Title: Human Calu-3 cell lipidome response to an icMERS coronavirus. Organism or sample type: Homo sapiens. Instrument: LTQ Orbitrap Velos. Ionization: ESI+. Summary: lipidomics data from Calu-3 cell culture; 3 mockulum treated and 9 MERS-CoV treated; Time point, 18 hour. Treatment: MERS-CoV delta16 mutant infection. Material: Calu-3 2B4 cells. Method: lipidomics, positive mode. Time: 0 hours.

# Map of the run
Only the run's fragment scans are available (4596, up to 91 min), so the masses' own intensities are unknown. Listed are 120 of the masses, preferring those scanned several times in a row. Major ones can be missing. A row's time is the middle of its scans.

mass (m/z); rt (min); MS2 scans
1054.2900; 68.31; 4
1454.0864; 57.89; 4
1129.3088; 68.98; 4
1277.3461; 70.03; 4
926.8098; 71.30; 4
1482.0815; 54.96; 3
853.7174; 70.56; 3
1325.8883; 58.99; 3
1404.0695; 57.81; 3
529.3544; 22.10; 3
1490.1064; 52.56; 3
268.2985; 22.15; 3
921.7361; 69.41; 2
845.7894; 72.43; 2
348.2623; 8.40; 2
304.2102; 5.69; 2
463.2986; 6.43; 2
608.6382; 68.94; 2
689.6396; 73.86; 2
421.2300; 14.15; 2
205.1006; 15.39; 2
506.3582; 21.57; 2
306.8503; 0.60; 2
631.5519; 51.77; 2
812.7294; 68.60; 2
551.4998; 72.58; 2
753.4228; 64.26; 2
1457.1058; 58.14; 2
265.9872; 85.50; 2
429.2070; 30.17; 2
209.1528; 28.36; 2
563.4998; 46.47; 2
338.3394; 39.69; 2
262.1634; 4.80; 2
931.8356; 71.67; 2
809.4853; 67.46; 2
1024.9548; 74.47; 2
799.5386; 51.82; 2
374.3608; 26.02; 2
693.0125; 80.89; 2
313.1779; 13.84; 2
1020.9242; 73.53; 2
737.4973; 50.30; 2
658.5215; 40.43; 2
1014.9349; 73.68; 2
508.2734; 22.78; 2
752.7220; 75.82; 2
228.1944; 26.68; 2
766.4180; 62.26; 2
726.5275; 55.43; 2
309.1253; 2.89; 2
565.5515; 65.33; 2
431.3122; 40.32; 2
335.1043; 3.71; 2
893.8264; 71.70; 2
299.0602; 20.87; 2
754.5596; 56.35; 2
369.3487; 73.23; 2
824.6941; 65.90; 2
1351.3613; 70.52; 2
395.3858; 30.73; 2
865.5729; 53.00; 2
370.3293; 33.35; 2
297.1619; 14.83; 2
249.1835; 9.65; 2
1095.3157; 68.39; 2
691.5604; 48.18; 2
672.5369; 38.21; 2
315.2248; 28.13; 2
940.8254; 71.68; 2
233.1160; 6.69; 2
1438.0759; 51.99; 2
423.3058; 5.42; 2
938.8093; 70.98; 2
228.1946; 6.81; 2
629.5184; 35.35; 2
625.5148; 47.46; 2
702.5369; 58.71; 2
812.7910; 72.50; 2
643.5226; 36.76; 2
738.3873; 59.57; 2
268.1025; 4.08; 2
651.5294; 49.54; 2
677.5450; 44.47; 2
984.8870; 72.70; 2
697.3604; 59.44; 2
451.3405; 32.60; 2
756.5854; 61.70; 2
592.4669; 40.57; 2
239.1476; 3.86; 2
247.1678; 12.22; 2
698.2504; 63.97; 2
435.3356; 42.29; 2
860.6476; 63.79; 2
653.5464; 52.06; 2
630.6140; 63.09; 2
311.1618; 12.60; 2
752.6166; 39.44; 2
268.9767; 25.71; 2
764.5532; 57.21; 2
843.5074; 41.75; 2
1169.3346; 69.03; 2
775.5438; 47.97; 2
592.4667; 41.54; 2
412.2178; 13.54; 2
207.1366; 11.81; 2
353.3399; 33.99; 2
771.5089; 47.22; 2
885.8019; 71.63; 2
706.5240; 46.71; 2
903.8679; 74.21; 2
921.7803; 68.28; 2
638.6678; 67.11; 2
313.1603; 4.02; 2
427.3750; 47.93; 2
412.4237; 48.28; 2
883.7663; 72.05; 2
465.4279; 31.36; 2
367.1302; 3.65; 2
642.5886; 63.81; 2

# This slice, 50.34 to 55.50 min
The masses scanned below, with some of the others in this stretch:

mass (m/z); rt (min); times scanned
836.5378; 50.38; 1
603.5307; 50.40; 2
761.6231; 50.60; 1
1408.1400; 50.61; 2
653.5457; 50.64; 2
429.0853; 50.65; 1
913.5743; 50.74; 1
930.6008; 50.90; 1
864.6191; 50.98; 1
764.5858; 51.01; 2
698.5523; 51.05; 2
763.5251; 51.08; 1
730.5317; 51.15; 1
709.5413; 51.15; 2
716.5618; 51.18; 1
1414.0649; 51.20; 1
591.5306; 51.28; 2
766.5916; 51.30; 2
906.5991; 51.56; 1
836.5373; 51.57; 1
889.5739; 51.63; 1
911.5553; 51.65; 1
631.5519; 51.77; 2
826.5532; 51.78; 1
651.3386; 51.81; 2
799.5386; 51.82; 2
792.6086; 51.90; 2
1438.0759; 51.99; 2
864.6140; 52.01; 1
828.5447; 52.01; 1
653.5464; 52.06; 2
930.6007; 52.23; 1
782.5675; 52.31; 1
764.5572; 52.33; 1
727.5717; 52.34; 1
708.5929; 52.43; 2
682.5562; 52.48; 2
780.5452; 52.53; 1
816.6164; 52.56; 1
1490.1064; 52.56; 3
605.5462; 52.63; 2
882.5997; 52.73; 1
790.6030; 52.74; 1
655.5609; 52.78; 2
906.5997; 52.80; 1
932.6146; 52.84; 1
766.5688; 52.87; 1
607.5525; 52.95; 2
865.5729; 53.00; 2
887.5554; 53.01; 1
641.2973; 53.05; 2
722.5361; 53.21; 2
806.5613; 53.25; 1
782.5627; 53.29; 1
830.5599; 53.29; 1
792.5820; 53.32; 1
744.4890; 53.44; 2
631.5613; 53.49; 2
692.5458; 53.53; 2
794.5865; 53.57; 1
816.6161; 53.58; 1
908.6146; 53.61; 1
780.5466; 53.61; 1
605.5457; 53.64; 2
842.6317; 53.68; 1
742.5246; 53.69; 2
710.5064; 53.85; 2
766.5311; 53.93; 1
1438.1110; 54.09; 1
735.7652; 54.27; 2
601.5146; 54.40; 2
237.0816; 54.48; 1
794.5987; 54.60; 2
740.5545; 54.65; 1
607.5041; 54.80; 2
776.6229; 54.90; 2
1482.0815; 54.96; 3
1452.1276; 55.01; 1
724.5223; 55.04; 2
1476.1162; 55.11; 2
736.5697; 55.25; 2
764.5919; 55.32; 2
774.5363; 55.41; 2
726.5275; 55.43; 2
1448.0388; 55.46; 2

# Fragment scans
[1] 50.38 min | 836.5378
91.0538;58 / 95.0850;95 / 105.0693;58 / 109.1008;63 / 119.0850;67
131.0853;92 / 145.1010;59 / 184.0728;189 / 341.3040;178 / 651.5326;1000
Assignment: Level 3: PS 40:6 | C46H78NO10P | [M+H]+. Only the total of carbons and double bonds is known.

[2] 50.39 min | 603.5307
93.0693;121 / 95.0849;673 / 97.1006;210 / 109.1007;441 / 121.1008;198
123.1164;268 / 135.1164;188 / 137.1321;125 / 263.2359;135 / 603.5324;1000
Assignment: C39H71O4+; most likely C39H72O5 as [M+H-H2O]+. No structure assigned.

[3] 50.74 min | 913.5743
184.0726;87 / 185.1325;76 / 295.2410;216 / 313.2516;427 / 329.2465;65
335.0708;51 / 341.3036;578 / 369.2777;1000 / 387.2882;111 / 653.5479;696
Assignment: C49H86O13P+; most likely C49H85O13P as [M+H]+. No structure assigned.

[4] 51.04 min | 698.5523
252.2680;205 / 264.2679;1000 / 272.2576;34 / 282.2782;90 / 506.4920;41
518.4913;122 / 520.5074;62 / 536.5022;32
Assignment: Fragments are those of a hexosylceramide. Mass fits HexCer 18:1;O2/16:1, C40H75NO8, as [M+H]+. Double-bond positions are not determined.

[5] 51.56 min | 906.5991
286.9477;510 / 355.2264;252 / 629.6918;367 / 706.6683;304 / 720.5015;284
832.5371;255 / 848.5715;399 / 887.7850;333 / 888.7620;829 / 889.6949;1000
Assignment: Best ion formula, uncertain: C47H89NO13P+. This scan alone may not settle the call.

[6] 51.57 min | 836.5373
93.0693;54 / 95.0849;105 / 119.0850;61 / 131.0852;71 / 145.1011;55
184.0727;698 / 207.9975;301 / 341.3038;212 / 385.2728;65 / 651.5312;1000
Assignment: Composition C46H79NO10P+; not identified further.

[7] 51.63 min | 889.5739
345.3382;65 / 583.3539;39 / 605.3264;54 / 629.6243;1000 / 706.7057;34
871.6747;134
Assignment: Best ion formula, uncertain: C47H86O13P+. This scan alone may not settle the call.

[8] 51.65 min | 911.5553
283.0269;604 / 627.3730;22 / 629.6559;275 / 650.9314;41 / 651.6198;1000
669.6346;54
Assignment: Best ion formula, uncertain: C47H85NaO13P+. This scan alone may not settle the call.

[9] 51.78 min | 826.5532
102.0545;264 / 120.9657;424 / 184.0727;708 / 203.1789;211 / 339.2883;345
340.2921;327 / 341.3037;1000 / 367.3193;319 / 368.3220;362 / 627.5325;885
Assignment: C45H81NO10P+; most likely C45H80NO10P as [M+H]+. No structure assigned.
Possible structures for C45H80NO10P [M+H]+ (probability):
CCCCCC=CCC=CCC=CCC=CCCCC(=O)OC(COC(=O)CCCCCCCCCCCCCCCCC)COP(=O)(O)OCCNCC(=O)O: 14%
none of these: 86%

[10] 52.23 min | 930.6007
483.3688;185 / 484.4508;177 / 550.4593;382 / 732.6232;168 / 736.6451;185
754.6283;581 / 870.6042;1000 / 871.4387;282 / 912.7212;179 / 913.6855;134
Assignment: Best ion formula, uncertain: C49H89NO13P+.

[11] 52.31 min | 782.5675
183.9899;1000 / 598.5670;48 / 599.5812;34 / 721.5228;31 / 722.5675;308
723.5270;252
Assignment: Best ion formula, uncertain: C44H81NO8P+. Much of the strong signal is not assigned to this ion.

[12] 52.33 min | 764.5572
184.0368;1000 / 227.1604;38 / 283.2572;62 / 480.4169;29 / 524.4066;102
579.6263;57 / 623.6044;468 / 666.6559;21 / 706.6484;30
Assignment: Best ion formula, uncertain: C44H79NO7P+. This scan alone may not settle the call.

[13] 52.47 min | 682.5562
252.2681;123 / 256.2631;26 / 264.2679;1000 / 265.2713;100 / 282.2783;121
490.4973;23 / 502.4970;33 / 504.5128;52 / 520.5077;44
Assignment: Likely the lipid HexCer 34:1;O2 (C40H77NO8, [M+H-H2O]+).

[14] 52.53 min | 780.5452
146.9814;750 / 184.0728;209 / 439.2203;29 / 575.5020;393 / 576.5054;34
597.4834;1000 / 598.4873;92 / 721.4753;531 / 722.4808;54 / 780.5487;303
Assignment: Tentatively the lipid PC 34:2 (C42H80NO8P, [M+Na]+).

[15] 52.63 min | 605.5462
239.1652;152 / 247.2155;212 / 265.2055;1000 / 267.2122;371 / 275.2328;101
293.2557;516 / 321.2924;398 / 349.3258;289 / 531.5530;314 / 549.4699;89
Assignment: Composition C39H73O4+; not identified further. This scan alone may not settle the call.

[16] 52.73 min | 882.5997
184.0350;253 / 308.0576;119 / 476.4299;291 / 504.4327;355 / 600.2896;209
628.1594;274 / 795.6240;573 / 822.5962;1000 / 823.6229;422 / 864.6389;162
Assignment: Best ion formula, uncertain: C45H89NO13P+. This ion alone may not settle the call.

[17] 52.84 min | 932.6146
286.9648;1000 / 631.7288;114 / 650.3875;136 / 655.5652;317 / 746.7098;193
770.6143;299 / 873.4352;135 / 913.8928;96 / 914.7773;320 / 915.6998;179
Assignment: Best ion formula, uncertain: C49H91NO13P+. This scan alone may not settle the call.

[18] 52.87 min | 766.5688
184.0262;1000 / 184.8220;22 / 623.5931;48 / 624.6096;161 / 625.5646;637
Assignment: Best ion formula, uncertain: C44H81NO7P+. This scan alone may not settle the call. Much of the strong signal is not assigned to this ion.

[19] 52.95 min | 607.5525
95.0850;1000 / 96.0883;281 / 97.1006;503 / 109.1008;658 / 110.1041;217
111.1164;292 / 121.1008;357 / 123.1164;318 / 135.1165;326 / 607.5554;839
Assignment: Candidate ion formulas, none certain: C41H71N2O+, score 0.18. By mass alone: 135.1165 C10H15+, 121.1008 C9H13+, 109.1008 C8H13+, 97.1006 C7H13+, 95.0850 C7H11+.

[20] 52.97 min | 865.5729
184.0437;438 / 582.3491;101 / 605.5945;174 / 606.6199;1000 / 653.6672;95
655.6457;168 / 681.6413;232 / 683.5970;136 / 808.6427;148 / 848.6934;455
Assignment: Likely the lipid PI 36:1 (C45H85O13P, [M+H]+). This ion alone may not settle the call.

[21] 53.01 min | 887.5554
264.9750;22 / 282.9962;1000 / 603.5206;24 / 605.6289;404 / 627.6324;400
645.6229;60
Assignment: Appears at about the same time as scan 20, and together they fit one molecule, C45H85O13P, as [M+H]+ there and [M+Na]+ here. Likely the lipid PI 36:1 (C45H85O13P, [M+Na]+). This scan alone may not settle the call.

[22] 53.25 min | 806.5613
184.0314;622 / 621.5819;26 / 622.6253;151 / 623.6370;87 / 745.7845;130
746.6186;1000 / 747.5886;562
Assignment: Best ion formula, uncertain: C46H81NO8P+. Much of the strong signal is not assigned to this ion.

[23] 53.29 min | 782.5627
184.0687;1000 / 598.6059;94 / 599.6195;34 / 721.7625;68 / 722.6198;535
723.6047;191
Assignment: Best ion formula, uncertain: C44H81NO8P+. Much of the strong signal is not assigned to this ion.

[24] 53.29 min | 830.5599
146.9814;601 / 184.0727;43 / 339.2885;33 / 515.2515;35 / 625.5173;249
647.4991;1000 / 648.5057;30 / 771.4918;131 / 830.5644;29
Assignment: C46H82NNaO8P+; most likely C46H82NO8P as [M+Na]+. No structure assigned. Likely class: Glycerophospholipids.

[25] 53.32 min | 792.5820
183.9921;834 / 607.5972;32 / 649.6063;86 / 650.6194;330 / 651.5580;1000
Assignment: Best ion formula, uncertain: C46H83NO7P+. This scan alone may not settle the call.

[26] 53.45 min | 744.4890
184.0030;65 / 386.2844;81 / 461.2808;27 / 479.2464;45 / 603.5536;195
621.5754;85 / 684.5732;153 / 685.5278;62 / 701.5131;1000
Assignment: Composition C41H72NNaO7P+; not identified further. This scan alone may not settle the call.

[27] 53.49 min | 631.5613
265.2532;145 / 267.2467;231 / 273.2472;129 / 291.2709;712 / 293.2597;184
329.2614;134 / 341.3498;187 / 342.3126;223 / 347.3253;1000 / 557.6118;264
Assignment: Best ion formula, uncertain: C41H75O4+.

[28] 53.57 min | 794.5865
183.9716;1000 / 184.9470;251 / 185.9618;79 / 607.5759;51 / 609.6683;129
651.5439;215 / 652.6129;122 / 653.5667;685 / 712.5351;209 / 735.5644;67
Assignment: Best ion formula, uncertain: C42H85NO10P+.

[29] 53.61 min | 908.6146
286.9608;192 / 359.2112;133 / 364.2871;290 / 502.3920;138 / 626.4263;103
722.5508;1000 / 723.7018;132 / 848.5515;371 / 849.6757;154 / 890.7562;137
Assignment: Best ion formula, uncertain: C47H91NO13P+. This scan alone may not settle the call.

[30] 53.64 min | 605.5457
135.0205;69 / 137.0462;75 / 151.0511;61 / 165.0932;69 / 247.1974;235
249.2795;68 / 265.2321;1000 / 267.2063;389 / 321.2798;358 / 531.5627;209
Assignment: Best ion formula, uncertain: C39H73O4+. This scan alone may not settle the call.

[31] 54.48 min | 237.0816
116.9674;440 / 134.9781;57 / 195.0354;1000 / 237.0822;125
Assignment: Likely inorganic or metal-containing ion.

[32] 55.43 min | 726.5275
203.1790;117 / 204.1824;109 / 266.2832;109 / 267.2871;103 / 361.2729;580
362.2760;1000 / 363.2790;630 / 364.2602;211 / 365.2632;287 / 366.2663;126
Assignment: No annotation.

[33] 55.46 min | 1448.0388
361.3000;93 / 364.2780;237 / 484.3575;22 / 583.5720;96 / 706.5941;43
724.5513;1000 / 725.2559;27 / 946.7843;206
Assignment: Best ion formula, uncertain: C82H149N2O14P2+. This ion alone may not settle the call. Much of the strong signal is not assigned to this ion.

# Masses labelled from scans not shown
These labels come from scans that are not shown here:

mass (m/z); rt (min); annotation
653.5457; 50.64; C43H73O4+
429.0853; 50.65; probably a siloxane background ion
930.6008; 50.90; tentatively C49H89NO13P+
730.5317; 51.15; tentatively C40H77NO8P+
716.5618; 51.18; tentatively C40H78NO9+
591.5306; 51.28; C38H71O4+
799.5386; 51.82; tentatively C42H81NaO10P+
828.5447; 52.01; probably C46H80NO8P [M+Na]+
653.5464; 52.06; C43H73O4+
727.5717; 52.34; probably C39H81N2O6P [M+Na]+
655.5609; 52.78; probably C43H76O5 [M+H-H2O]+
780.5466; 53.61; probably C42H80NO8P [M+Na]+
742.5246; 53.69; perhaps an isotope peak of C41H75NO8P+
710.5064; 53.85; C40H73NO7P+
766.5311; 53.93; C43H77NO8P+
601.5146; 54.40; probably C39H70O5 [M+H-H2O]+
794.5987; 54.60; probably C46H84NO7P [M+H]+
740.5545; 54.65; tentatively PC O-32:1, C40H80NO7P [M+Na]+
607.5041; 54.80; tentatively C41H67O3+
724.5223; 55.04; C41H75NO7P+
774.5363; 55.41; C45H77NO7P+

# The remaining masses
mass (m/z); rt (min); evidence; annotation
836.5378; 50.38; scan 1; PS 40:6, C46H78NO10P [M+H]+
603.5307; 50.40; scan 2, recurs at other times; probably C39H72O5 [M+H-H2O]+ (perhaps background, or a peak's tail)
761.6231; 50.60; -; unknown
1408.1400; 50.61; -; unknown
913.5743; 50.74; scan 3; probably C49H85O13P [M+H]+
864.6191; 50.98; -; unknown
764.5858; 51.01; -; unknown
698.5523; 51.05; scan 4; HexCer 18:1;O2/16:1, C40H75NO8 [M+H]+
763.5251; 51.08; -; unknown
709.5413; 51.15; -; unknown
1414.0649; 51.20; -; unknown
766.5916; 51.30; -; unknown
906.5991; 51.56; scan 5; tentatively C47H89NO13P+
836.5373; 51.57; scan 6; C46H79NO10P+
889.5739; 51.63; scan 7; tentatively C47H86O13P+
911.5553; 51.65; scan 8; tentatively C47H85NaO13P+
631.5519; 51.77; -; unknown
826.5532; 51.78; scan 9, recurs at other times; probably C45H80NO10P [M+H]+ (perhaps background, or a peak's tail)
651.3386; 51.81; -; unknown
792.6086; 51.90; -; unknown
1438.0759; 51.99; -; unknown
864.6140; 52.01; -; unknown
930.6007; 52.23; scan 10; tentatively C49H89NO13P+
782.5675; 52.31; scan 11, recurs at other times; tentatively C44H81NO8P+ (the spectrum may be mixed) (perhaps background, or a peak's tail)
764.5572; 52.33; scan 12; tentatively C44H79NO7P+
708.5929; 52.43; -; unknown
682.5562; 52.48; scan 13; likely HexCer 34:1;O2, C40H77NO8 [M+H-H2O]+
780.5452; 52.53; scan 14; tentatively PC 34:2, C42H80NO8P [M+Na]+
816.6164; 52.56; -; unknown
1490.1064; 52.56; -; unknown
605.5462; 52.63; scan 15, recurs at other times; probably C39H73O4+ (perhaps background, or a peak's tail)
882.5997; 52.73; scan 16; tentatively C45H89NO13P+
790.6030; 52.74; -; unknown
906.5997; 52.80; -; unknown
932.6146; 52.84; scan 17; tentatively C49H91NO13P+
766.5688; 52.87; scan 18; tentatively C44H81NO7P+ (the spectrum may be mixed)
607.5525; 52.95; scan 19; unknown
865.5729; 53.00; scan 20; likely PI 36:1, C45H85O13P [M+H]+
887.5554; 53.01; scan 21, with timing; probably [M+Na]+ of the molecule that gives 865.5729 (likely PI 36:1)
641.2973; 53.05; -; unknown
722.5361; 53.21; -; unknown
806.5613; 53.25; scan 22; tentatively C46H81NO8P+ (the spectrum may be mixed)
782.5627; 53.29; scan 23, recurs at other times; tentatively C44H81NO8P+ (the spectrum may be mixed) (perhaps background, or a peak's tail)
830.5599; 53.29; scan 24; probably C46H82NO8P [M+Na]+
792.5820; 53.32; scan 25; tentatively C46H83NO7P+
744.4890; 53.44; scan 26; probably C41H72NNaO7P+
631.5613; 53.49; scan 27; tentatively C41H75O4+
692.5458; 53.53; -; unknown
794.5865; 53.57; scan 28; tentatively C42H85NO10P+
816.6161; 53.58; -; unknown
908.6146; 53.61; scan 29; tentatively C47H91NO13P+
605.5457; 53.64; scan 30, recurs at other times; tentatively C39H73O4+ (perhaps background, or a peak's tail)
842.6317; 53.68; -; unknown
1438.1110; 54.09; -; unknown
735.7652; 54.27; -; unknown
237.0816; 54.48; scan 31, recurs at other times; probably an inorganic or metal-containing ion (perhaps background, or a peak's tail)
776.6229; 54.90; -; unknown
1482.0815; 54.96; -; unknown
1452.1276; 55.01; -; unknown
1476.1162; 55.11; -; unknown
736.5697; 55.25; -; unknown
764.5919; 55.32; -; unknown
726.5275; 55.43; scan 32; unknown
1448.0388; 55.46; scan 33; tentatively C82H149N2O14P2+ (the spectrum may be mixed)

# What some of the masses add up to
- At 53.00 min, 2 masses probably come from one molecule, likely PI 36:1 (C45H85O13P): 865.5729 [M+H]+ and 887.5554 [M+Na]+.